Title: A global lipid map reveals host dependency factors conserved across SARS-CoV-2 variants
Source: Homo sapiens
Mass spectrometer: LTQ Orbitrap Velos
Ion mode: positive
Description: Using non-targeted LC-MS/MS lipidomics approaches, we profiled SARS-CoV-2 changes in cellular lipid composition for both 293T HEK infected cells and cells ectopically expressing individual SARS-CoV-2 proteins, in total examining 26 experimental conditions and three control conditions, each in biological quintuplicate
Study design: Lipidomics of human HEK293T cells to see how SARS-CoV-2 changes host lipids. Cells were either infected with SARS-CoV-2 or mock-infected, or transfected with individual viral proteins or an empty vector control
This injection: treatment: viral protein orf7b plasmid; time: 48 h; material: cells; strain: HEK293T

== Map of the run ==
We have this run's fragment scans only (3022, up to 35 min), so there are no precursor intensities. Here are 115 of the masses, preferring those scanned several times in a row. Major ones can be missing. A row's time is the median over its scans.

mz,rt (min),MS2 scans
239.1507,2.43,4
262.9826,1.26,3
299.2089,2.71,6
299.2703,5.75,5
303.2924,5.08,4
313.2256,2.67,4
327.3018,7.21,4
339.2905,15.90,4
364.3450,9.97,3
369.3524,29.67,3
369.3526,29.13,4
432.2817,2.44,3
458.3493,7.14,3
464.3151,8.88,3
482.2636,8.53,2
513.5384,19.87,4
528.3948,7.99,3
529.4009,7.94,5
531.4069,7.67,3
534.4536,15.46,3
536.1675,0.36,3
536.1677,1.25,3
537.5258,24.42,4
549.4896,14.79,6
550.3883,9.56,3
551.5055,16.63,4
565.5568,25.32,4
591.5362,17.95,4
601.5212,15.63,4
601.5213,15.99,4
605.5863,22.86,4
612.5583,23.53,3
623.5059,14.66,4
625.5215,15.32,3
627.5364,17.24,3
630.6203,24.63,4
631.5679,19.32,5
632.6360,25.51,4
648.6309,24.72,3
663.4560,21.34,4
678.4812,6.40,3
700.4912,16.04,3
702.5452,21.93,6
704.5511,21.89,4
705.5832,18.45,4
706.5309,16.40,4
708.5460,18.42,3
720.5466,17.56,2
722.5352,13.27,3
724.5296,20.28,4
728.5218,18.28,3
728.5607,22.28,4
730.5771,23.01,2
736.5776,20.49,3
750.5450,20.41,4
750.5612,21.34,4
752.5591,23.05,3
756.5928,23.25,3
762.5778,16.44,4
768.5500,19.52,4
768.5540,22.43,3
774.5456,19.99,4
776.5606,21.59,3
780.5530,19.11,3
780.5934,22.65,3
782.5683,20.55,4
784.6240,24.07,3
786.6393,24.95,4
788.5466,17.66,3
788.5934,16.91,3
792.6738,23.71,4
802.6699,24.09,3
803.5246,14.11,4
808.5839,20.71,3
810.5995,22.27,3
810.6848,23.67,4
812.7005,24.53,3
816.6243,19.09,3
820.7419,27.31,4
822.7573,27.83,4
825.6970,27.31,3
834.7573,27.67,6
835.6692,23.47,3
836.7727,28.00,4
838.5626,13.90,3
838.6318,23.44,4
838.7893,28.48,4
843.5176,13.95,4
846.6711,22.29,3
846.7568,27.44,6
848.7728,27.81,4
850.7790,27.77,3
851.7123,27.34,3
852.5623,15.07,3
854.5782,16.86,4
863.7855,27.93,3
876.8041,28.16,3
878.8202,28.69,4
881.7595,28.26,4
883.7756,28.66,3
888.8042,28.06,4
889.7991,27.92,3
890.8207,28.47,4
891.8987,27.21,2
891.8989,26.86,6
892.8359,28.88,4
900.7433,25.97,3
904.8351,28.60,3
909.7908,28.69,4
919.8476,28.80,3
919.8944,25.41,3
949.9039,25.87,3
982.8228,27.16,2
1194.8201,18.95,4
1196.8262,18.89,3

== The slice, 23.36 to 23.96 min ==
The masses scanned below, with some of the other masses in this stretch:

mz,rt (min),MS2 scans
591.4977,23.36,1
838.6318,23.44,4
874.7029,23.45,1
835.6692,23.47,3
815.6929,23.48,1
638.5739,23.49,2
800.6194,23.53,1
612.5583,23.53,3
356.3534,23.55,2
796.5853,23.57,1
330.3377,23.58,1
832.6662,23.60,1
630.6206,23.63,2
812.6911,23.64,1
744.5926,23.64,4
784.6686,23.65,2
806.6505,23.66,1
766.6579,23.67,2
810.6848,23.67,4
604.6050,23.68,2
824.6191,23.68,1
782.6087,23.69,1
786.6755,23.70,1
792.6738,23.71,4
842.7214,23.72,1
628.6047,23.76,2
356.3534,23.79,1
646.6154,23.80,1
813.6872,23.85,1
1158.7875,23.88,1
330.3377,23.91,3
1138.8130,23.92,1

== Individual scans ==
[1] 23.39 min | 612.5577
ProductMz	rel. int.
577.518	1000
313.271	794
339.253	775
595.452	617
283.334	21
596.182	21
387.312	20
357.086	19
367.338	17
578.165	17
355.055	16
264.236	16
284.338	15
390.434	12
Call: Composition C37H74NO5+; not identified further.

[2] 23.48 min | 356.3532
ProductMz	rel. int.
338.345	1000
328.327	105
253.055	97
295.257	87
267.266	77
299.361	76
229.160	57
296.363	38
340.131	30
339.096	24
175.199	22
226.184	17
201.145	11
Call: Composition C22H46NO2+; not identified further. This scan alone may not settle the call.

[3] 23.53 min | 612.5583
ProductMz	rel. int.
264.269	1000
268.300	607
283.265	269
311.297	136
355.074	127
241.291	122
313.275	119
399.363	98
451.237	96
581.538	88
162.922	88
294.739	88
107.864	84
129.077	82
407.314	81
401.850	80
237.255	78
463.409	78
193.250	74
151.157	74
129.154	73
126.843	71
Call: Composition C37H74NO5+; not identified further. This scan alone may not settle the call. (p = 0.98)

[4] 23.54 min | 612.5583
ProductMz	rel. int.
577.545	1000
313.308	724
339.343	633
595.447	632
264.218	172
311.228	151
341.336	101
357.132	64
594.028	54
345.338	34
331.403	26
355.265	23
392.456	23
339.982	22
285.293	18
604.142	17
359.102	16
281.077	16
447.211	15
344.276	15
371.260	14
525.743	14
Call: Tentative composition C37H74NO5+.

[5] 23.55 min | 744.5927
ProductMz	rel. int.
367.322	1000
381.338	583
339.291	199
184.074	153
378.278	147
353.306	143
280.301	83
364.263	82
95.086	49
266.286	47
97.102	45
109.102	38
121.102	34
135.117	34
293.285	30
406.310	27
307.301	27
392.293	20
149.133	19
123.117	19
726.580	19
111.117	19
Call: Peaks explained: 381.338 C24H45O3+, 367.322 C23H43O3+, 339.291 C21H39O3+. C42H83NO7P+; most likely C42H82NO7P as [M+H]+. No structure assigned. (p = 1.00) Likely class: Glycerophospholipids.

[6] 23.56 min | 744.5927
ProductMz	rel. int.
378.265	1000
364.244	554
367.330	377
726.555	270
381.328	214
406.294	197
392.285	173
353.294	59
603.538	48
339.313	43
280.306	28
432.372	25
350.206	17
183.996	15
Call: Tentative composition C42H83NO7P+. This scan alone may not settle the call.

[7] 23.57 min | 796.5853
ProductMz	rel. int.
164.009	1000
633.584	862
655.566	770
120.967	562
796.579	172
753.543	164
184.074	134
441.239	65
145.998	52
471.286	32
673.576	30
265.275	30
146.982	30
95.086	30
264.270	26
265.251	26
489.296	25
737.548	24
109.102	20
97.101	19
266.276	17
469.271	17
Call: Losses from the precursor: C2H8NO4P to 655.566. Assigned product ions: 753.543 C41H79NaO8P+, 655.566 C41H76NaO4+, 633.584 C41H77O4+, 164.009 C2H8NNaO4P+. Tentative composition C43H84NNaO8P+. (p = 0.71)

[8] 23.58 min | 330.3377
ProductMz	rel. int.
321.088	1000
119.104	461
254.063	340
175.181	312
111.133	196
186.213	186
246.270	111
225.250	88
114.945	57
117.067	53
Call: Tentative composition C20H44NO2+. Some main peaks are unassigned, so the spectrum may be mixed.

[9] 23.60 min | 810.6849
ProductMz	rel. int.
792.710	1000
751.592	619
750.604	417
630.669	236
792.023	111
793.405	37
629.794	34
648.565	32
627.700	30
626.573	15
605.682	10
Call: Tentative composition C48H92NO8+. This scan alone may not settle the call.

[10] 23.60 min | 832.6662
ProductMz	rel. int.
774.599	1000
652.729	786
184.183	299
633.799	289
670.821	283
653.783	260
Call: Tentative composition C48H91NNaO8+. Another ion of the same compound would help confirm this.

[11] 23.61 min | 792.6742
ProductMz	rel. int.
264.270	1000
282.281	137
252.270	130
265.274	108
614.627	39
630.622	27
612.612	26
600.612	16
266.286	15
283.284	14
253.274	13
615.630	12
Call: Fragments: 282.281 C18H36NO+, 264.270 C18H34N+, 252.270 C17H34N+. Likely the lipid HexCer 42:2;O2 (C48H91NO8, [M+H-H2O]+). (p = 0.82)

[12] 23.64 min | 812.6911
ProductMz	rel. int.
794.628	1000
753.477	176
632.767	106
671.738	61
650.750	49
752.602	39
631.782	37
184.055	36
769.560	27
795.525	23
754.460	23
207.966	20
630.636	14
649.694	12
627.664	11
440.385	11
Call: Tentative composition C48H92NO8+. The selected precursor is its M+2 isotope peak.

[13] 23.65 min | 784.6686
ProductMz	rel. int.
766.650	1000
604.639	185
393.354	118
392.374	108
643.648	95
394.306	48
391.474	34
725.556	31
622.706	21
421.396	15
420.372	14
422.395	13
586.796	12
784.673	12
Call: Tentative composition C46H90NO8+. This scan alone may not settle the call.

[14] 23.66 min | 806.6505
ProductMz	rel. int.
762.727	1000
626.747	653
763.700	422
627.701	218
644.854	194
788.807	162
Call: Composition C46H89NNaO8+; not identified further. Another ion of the same compound would help confirm this.

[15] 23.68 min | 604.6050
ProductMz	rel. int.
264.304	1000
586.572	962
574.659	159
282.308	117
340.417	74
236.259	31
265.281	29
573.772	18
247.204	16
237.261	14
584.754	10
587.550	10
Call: Composition C40H78NO2+; not identified further. This scan alone may not settle the call. Some main peaks are unassigned, so the spectrum may be mixed.

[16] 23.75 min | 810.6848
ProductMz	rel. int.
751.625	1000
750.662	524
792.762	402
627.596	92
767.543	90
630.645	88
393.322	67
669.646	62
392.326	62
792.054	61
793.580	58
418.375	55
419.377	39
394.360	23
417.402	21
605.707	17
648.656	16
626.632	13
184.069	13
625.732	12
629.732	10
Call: Tentative composition C48H92NO8+. This scan alone may not settle the call.

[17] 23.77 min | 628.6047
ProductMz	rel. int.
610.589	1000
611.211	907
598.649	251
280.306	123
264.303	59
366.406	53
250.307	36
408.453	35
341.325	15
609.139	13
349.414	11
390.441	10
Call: Composition C42H78NO2+; not identified further. This scan alone may not settle the call. Some main peaks are unassigned, so the spectrum may be mixed.

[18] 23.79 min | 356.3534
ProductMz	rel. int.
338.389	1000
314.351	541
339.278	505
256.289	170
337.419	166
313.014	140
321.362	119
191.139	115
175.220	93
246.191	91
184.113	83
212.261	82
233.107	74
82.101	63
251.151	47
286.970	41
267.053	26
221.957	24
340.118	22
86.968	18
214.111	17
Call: Composition C22H46NO2+; not identified further. Some main peaks are unassigned, so the spectrum may be mixed.

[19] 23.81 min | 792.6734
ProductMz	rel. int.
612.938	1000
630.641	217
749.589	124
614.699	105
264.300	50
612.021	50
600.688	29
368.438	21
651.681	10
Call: Composition C48H90NO7+; not identified further. This scan alone may not settle the call. Some main peaks are unassigned, so the spectrum may be mixed.

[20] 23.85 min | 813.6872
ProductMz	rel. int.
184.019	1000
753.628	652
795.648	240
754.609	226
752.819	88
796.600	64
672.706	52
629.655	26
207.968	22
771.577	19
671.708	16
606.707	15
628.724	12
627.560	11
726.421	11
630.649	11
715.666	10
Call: Composition C47H94N2O6P+; not identified further. This scan alone may not settle the call.

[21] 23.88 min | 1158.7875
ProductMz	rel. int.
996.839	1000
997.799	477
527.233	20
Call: Tentative composition C60H113NNaO18+. Another ion of the same compound would help confirm this.

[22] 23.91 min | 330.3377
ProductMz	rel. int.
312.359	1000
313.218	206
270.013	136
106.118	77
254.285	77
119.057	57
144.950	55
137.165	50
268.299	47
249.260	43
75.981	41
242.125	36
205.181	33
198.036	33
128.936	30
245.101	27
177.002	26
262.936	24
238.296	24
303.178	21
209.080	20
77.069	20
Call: Composition C20H44NO2+; not identified further. Some main peaks are unassigned, so the spectrum may be mixed.

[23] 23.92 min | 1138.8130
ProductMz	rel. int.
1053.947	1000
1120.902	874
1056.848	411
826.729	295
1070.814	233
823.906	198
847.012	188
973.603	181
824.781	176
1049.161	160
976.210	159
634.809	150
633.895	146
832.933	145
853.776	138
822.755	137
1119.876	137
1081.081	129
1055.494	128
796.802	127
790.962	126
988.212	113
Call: Tentative composition C60H114NO18+. The selected precursor is its M+2 isotope peak.

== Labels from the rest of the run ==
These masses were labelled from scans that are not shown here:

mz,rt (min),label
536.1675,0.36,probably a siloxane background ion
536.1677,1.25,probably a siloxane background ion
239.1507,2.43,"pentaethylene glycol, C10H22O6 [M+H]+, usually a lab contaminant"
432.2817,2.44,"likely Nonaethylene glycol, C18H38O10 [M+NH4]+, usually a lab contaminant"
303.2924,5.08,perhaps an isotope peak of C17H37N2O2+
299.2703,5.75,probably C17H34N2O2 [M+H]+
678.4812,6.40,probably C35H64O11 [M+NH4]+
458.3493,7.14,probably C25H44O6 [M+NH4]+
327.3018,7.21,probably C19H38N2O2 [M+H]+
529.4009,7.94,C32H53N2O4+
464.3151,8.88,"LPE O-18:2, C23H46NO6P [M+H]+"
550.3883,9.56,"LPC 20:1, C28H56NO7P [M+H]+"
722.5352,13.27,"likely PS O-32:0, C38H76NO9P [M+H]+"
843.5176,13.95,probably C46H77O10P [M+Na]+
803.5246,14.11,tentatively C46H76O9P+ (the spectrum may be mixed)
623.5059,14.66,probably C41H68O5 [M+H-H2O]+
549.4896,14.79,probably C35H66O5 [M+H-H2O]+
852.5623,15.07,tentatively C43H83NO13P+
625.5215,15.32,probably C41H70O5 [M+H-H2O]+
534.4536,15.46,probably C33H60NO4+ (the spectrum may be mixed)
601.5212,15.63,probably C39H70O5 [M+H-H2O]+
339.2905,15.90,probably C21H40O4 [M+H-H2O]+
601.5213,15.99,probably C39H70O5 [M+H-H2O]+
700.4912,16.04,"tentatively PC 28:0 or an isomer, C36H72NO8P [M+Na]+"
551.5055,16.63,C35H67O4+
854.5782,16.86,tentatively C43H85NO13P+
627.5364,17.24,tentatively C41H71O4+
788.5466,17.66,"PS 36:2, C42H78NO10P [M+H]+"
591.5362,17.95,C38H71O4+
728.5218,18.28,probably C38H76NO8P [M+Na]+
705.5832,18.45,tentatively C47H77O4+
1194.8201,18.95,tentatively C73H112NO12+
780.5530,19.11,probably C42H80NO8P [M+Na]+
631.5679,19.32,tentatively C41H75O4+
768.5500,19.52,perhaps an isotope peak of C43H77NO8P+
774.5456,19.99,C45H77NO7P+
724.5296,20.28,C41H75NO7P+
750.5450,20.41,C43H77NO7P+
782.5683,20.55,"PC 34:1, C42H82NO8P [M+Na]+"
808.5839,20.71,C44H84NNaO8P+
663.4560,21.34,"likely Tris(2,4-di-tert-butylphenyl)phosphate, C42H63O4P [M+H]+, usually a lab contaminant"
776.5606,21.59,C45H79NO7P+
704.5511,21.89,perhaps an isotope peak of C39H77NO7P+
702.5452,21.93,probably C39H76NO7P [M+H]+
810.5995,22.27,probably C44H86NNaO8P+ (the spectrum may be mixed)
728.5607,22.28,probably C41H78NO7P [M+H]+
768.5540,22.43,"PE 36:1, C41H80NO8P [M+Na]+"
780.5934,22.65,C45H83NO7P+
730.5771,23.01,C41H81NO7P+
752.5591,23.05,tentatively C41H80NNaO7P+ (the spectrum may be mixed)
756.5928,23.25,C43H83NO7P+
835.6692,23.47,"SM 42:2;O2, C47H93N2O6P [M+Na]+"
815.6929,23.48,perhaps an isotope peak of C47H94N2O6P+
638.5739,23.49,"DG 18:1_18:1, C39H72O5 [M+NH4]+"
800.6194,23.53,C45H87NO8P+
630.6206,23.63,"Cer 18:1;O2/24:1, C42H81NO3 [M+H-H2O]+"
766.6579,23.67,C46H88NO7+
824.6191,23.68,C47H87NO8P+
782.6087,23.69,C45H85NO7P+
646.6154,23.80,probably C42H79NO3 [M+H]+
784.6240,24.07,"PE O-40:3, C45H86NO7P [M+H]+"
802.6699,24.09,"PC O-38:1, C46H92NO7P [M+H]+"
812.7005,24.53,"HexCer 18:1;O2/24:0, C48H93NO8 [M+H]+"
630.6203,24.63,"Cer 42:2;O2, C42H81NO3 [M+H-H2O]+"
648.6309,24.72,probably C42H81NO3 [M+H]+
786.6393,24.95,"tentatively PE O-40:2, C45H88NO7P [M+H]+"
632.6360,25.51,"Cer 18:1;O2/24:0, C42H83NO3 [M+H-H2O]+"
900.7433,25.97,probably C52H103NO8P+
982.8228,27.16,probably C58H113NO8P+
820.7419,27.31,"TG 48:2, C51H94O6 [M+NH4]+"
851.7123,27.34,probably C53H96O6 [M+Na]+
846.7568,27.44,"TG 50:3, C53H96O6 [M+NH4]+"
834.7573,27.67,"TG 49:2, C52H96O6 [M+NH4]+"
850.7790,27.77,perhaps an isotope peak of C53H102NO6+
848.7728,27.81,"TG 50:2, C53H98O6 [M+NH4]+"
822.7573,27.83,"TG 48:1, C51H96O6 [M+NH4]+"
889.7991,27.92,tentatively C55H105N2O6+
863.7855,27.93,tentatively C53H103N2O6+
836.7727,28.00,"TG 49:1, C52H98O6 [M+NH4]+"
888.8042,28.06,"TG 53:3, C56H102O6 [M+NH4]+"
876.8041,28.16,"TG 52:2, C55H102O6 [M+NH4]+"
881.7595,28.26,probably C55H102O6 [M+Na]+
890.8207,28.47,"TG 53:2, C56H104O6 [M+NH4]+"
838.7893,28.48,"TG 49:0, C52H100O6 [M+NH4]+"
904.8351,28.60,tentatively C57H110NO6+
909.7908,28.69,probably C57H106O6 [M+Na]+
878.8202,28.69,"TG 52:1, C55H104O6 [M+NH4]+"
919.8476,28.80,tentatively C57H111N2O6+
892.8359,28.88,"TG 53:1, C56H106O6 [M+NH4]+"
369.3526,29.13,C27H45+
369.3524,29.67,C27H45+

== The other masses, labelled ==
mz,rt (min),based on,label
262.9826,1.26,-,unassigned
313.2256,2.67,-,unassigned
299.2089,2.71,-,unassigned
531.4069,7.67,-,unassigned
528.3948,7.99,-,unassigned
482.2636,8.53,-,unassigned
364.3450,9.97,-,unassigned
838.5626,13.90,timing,probably [M+NH4]+ of the molecule that gives 843.5176 (C46H77O10P)
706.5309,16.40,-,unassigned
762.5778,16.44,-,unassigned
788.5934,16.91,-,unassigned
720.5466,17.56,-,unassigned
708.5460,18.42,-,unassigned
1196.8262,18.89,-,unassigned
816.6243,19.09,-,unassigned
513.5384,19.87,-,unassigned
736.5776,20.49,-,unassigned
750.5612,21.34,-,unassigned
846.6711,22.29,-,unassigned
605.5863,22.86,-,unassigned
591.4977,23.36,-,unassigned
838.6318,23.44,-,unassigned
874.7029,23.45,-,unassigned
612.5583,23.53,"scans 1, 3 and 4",probably C37H74NO5+
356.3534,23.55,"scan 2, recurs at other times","probably C22H46NO2+ (perhaps background, or a peak's tail)"
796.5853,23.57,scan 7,tentatively C43H84NNaO8P+
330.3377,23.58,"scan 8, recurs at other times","tentatively C20H44NO2+ (the spectrum may be mixed) (perhaps background, or a peak's tail)"
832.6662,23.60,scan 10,tentatively C48H91NNaO8+
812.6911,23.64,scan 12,perhaps an isotope peak of C48H92NO8+
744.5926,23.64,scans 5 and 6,probably C42H82NO7P [M+H]+
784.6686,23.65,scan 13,tentatively C46H90NO8+
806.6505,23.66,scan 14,probably C46H89NNaO8+
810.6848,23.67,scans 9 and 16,tentatively C48H92NO8+
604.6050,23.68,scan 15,probably C40H78NO2+ (the spectrum may be mixed)
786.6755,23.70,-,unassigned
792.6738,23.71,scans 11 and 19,"likely HexCer 42:2;O2, C48H91NO8 [M+H-H2O]+"
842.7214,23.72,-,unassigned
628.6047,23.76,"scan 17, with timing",probably [M+H-H2O]+ of the molecule that gives 646.6154 (C42H79NO3)
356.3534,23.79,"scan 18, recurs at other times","probably C22H46NO2+ (the spectrum may be mixed) (perhaps background, or a peak's tail)"
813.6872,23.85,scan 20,probably C47H94N2O6P+
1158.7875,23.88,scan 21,tentatively C60H113NNaO18+
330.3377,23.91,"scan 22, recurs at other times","probably C20H44NO2+ (the spectrum may be mixed) (perhaps background, or a peak's tail)"
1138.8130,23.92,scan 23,perhaps an isotope peak of C60H114NO18+
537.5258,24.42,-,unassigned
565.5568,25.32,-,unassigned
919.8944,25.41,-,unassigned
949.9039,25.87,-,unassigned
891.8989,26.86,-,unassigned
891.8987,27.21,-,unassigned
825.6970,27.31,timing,probably [M+Na]+ of the molecule that gives 820.7419 (TG 48:2)
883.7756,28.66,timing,probably [M+Na]+ of the molecule that gives 878.8202 (TG 52:1)

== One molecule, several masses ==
- At 13.95 min, 2 masses probably come from one molecule, C46H77O10P: 843.5176 [M+Na]+ and 838.5626 [M+NH4]+.
- At 23.80 min, 2 masses probably come from one molecule, C42H79NO3: 646.6154 [M+H]+ and 628.6047 [M+H-H2O]+.
- At 27.31 min, 2 masses probably come from one molecule, TG 48:2 (C51H94O6): 820.7419 [M+NH4]+ and 825.6970 [M+Na]+.
- At 28.69 min, 2 masses probably come from one molecule, TG 52:1 (C55H104O6): 878.8202 [M+NH4]+ and 883.7756 [M+Na]+.